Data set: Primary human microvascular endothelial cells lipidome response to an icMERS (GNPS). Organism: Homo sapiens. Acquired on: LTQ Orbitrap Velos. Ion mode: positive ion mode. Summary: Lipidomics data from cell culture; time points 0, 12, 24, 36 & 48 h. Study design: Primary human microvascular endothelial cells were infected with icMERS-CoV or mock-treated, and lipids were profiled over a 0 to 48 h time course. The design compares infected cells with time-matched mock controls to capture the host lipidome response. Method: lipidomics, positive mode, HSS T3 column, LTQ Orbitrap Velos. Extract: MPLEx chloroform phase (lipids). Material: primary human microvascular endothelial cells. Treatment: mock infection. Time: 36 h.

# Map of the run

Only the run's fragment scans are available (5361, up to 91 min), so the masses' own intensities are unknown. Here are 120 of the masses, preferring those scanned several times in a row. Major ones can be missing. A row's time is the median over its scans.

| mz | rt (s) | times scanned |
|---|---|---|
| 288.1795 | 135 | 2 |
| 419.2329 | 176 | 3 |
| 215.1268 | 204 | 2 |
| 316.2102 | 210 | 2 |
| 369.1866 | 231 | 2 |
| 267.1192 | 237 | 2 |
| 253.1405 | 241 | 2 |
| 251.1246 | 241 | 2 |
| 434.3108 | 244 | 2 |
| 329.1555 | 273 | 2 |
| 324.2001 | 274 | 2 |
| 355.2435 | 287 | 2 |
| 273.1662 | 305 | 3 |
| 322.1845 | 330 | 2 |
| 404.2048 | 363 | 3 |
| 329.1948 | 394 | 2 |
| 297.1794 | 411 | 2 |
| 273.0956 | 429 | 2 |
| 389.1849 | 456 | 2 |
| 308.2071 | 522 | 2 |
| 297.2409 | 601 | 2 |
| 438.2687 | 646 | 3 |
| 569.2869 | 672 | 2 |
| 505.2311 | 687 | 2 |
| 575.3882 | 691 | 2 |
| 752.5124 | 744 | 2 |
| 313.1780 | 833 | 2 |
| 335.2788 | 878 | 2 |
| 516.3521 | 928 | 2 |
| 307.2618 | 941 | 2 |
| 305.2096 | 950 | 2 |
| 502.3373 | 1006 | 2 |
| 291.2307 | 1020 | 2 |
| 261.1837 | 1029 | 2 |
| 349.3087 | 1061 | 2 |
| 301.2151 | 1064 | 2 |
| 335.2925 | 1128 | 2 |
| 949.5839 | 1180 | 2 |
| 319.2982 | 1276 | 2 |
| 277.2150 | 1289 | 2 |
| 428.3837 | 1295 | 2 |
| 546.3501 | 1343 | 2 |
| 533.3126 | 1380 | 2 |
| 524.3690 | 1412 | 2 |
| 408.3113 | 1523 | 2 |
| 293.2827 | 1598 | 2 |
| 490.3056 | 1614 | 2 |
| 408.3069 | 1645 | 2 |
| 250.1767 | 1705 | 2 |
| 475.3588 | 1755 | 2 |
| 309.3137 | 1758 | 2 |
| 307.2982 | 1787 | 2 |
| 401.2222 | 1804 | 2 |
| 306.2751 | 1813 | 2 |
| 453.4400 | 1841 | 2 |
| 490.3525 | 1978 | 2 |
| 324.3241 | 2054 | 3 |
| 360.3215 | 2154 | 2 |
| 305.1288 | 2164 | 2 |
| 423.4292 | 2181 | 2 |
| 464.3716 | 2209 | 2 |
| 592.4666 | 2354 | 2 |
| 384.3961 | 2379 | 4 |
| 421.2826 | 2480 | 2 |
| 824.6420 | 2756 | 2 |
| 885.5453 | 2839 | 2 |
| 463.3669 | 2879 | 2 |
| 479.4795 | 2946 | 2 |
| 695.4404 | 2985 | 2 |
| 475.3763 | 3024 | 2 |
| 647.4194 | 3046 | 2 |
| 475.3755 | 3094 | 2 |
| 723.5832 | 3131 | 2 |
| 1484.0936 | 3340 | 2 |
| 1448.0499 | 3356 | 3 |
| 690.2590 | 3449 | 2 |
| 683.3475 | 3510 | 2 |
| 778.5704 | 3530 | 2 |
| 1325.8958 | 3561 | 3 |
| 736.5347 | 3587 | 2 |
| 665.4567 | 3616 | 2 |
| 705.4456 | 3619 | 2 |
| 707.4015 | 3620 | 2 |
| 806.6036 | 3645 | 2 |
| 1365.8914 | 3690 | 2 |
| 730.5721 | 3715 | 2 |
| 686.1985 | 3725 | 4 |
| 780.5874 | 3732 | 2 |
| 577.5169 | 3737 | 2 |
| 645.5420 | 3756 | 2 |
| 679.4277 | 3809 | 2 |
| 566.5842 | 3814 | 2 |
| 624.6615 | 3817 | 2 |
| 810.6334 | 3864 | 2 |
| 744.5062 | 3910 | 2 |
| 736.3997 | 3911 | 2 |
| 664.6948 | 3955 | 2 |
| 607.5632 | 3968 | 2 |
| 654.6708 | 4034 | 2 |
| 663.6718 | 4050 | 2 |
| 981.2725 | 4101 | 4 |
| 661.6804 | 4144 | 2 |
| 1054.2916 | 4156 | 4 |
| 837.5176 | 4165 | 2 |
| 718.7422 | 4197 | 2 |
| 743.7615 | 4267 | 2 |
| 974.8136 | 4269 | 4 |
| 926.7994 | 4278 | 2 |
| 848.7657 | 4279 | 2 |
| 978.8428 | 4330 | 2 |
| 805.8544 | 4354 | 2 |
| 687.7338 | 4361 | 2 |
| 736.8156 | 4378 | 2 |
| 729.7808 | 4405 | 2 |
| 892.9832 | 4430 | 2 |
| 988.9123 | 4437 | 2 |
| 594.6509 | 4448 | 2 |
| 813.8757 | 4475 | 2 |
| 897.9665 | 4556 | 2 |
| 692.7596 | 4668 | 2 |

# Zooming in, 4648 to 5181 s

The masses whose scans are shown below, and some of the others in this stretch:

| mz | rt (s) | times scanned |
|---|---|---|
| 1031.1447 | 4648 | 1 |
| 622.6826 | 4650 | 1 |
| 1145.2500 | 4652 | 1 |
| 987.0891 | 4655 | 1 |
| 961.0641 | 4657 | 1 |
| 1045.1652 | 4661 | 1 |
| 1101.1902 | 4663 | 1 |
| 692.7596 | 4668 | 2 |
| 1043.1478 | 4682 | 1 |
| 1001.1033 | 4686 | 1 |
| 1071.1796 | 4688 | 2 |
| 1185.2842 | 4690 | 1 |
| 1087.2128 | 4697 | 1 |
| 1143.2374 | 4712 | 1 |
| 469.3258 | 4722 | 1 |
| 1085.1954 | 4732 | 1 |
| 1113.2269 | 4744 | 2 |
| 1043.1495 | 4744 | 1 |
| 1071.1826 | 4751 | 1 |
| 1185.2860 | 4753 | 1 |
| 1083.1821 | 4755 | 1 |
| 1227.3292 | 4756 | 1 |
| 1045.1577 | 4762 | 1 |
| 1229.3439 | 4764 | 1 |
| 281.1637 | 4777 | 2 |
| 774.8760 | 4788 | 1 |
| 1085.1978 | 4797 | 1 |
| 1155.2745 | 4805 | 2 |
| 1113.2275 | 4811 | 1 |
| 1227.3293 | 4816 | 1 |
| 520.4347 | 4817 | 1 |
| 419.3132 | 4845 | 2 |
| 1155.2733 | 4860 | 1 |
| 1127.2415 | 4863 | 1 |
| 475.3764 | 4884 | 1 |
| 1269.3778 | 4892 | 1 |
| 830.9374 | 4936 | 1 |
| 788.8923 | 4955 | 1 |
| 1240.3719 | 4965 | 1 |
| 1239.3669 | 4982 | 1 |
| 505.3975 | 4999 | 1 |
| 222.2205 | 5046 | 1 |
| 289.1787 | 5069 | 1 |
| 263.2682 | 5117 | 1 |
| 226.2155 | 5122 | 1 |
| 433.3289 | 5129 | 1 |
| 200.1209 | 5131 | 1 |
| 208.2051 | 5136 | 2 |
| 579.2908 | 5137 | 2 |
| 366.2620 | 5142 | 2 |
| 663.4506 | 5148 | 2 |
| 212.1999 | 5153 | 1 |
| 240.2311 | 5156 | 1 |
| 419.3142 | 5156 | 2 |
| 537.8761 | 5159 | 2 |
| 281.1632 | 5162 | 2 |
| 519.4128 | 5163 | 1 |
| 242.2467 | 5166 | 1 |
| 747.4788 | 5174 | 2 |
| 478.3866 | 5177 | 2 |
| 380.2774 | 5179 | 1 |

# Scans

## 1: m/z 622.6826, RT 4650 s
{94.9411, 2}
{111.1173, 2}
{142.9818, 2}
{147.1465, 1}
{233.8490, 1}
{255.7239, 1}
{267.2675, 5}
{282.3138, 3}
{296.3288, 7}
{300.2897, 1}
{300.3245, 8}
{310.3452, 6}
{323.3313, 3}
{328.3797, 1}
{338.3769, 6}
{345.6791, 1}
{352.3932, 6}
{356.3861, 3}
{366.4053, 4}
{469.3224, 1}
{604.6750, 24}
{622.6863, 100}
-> Fragments: 604.6750 C42H86N+, 300.3245 C19H42NO+. Level 4: C42H87NO | [M+H]+.

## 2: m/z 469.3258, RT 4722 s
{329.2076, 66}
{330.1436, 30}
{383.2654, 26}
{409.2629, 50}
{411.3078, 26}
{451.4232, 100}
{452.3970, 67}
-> Ion formula probably C28H46NaO4+. This ion alone may not settle the call.

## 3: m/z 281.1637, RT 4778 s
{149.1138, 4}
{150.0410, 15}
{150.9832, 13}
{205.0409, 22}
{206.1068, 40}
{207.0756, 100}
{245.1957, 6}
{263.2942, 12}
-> Ion formula probably C18H21N2O+. A better scan would help confirm this. Some main peaks are unassigned, so the spectrum may be mixed.

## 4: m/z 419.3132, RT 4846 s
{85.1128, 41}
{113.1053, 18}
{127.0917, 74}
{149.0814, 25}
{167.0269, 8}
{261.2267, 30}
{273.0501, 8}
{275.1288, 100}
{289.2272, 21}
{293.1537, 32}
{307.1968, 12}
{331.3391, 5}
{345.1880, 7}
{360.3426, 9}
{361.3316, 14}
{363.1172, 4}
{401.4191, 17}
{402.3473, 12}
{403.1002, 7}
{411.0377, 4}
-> Ion formula probably C26H43O4+. A better scan would help confirm this. Some main peaks are unassigned, so the spectrum may be mixed.

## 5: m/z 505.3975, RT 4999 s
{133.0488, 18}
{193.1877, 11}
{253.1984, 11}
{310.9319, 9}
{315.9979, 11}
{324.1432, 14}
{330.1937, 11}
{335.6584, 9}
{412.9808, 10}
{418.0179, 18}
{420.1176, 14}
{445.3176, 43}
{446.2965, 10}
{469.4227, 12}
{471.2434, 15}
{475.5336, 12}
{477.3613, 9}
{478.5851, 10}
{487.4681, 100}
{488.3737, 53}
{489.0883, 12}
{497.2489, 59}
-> Ion formula probably C30H53N2O4+.

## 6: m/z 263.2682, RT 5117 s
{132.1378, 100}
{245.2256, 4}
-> Ion formula probably C14H35N2O2+. A better scan would help confirm this.

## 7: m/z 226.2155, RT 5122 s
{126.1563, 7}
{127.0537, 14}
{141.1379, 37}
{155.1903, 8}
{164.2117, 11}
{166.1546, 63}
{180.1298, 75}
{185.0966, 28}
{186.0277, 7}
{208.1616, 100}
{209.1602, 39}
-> Ion formula probably C14H28NO+. This ion alone may not settle the call. Some main peaks are unassigned, so the spectrum may be mixed.

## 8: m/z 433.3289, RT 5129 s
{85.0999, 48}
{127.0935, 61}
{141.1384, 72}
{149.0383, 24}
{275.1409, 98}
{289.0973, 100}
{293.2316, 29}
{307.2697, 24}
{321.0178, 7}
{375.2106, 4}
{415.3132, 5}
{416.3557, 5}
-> Ion formula probably C27H45O4+. A better scan would help confirm this. Some main peaks are unassigned, so the spectrum may be mixed.

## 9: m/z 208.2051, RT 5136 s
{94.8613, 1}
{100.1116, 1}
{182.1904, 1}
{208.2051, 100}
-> Assigned ions: 182.1904 C12H24N+, 100.1116 C6H14N+. Ion C14H26N+, likely [M+H]+ of C14H25N; structure open.

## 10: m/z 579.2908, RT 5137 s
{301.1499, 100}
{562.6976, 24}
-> Ion formula probably C32H44NaO8+. A better scan would help confirm this. Some main peaks are unassigned, so the spectrum may be mixed.

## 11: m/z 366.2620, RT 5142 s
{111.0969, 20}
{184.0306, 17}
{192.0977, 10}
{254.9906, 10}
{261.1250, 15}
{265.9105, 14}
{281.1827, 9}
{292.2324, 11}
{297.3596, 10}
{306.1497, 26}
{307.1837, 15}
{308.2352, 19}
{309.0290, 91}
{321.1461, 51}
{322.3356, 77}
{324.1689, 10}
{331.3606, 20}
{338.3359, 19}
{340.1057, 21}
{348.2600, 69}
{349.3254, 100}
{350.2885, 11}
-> Ion formula probably C21H36NO4+. A better scan would help confirm this. Some main peaks are unassigned, so the spectrum may be mixed.

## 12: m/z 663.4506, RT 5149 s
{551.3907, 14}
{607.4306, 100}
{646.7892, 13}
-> The ion is C42H64O4P+. A better scan would help confirm this.

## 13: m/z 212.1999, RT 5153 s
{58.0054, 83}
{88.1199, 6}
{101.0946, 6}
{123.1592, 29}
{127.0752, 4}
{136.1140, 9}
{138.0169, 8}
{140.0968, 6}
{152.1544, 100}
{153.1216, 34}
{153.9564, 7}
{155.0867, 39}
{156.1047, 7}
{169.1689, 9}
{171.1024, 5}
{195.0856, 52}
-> Ion formula probably C13H26NO+. Some main peaks are unassigned, so the spectrum may be mixed.

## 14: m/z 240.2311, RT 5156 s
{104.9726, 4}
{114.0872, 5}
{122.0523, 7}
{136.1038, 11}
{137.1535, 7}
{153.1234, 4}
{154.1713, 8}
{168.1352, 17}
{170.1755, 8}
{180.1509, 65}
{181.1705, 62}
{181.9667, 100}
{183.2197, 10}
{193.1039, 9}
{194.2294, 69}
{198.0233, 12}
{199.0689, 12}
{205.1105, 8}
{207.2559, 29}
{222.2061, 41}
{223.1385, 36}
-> Ion formula probably C15H30NO+.

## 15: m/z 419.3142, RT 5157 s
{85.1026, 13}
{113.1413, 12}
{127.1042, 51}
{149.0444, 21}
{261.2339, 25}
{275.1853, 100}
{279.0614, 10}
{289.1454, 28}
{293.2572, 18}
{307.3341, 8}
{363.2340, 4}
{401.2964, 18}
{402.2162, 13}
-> Ion formula probably C26H43O4+. A better scan would help confirm this. Some main peaks are unassigned, so the spectrum may be mixed.

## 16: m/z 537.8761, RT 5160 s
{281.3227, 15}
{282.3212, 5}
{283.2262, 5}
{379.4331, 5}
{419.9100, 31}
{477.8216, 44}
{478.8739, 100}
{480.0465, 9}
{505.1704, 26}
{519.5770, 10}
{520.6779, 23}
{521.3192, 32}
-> Likely inorganic or metal-containing ion. A better scan would help confirm this.

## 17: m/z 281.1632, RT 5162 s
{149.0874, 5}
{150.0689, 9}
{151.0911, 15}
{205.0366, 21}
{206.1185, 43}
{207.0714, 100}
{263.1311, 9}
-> Ion formula probably C18H21N2O+. A better scan would help confirm this. Some main peaks are unassigned, so the spectrum may be mixed.

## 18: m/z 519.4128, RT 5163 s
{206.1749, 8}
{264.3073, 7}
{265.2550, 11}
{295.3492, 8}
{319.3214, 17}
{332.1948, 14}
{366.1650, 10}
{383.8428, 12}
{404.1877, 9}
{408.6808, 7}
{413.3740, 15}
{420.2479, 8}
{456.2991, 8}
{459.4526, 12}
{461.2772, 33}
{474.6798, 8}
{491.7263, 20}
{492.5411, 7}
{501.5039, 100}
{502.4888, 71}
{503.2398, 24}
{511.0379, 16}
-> Ion formula probably C31H55N2O4+. This ion alone may not settle the call. Some main peaks are unassigned, so the spectrum may be mixed.

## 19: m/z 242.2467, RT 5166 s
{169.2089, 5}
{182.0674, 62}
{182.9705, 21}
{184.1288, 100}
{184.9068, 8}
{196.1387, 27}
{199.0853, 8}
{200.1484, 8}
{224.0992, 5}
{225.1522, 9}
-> Ion formula probably C15H32NO+. A better scan would help confirm this. Some main peaks are unassigned, so the spectrum may be mixed.

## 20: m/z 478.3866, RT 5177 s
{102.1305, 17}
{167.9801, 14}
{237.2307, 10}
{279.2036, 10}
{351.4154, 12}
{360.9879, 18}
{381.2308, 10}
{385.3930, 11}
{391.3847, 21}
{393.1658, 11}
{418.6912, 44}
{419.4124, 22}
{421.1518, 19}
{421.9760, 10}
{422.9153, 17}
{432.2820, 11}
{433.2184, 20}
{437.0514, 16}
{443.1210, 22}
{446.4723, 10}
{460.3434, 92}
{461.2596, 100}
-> Ion formula probably C29H52NO4+.

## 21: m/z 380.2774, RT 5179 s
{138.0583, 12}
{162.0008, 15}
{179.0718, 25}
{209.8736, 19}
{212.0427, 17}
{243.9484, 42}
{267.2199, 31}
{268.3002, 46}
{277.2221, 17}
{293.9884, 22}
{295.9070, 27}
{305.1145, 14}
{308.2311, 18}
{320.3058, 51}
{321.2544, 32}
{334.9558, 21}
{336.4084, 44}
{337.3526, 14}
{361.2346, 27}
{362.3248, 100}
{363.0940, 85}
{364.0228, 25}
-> Ion formula probably C22H38NO4+. Some main peaks are unassigned, so the spectrum may be mixed.

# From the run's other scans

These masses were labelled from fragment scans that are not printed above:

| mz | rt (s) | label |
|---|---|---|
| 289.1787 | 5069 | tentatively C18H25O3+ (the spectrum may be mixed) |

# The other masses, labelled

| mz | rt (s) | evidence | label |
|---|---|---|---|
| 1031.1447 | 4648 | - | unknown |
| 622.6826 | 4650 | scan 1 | probably C42H87NO [M+H]+ |
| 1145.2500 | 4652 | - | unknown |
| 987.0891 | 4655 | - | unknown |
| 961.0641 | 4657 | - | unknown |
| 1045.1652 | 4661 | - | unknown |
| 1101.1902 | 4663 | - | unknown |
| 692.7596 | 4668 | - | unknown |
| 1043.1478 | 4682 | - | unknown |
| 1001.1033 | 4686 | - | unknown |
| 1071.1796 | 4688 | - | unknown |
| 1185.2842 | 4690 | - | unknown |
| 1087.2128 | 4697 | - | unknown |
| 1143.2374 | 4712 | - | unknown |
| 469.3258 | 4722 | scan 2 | tentatively C28H46NaO4+ |
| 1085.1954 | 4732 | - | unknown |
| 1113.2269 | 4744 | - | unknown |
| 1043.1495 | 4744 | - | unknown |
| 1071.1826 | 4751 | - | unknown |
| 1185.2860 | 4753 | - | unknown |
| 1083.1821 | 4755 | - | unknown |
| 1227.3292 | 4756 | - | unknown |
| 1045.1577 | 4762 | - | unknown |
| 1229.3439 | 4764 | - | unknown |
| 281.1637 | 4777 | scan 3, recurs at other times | tentatively C18H21N2O+ (the spectrum may be mixed) (perhaps background, or a peak's tail) |
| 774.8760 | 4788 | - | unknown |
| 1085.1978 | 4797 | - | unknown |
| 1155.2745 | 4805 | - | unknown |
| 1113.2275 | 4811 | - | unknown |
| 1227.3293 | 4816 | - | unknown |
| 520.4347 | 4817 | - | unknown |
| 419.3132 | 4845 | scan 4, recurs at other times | tentatively C26H43O4+ (the spectrum may be mixed) (perhaps background, or a peak's tail) |
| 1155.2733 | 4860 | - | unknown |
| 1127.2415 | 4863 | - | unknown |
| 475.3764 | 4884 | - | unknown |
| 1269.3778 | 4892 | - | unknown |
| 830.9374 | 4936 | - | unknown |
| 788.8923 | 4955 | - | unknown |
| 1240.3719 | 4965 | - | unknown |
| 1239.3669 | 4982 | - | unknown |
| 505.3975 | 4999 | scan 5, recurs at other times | tentatively C30H53N2O4+ (perhaps background, or a peak's tail) |
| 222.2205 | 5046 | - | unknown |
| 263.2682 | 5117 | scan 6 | tentatively C14H35N2O2+ |
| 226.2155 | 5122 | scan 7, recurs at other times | tentatively C14H28NO+ (the spectrum may be mixed) (perhaps background, or a peak's tail) |
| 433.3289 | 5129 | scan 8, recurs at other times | tentatively C27H45O4+ (the spectrum may be mixed) (perhaps background, or a peak's tail) |
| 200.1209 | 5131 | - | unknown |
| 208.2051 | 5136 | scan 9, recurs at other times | probably C14H25N [M+H]+ (perhaps background, or a peak's tail) |
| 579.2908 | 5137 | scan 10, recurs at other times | tentatively C32H44NaO8+ (the spectrum may be mixed) (perhaps background, or a peak's tail) |
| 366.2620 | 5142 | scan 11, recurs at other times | tentatively C21H36NO4+ (the spectrum may be mixed) (perhaps background, or a peak's tail) |
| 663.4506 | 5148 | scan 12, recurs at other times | probably C42H64O4P+ (perhaps background, or a peak's tail) |
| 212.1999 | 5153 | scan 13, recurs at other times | tentatively C13H26NO+ (the spectrum may be mixed) (perhaps background, or a peak's tail) |
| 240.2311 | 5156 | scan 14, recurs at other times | tentatively C15H30NO+ (perhaps background, or a peak's tail) |
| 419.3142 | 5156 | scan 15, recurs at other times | tentatively C26H43O4+ (the spectrum may be mixed) (perhaps background, or a peak's tail) |
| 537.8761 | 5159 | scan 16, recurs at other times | probably an inorganic or metal-containing ion (perhaps background, or a peak's tail) |
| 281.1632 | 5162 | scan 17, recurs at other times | tentatively C18H21N2O+ (the spectrum may be mixed) (perhaps background, or a peak's tail) |
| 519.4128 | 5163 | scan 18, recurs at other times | tentatively C31H55N2O4+ (the spectrum may be mixed) (perhaps background, or a peak's tail) |
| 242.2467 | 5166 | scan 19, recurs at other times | tentatively C15H32NO+ (the spectrum may be mixed) (perhaps background, or a peak's tail) |
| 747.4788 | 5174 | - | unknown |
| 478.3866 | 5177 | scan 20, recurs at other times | tentatively C29H52NO4+ (perhaps background, or a peak's tail) |
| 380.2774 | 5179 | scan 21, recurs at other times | tentatively C22H38NO4+ (the spectrum may be mixed) (perhaps background, or a peak's tail) |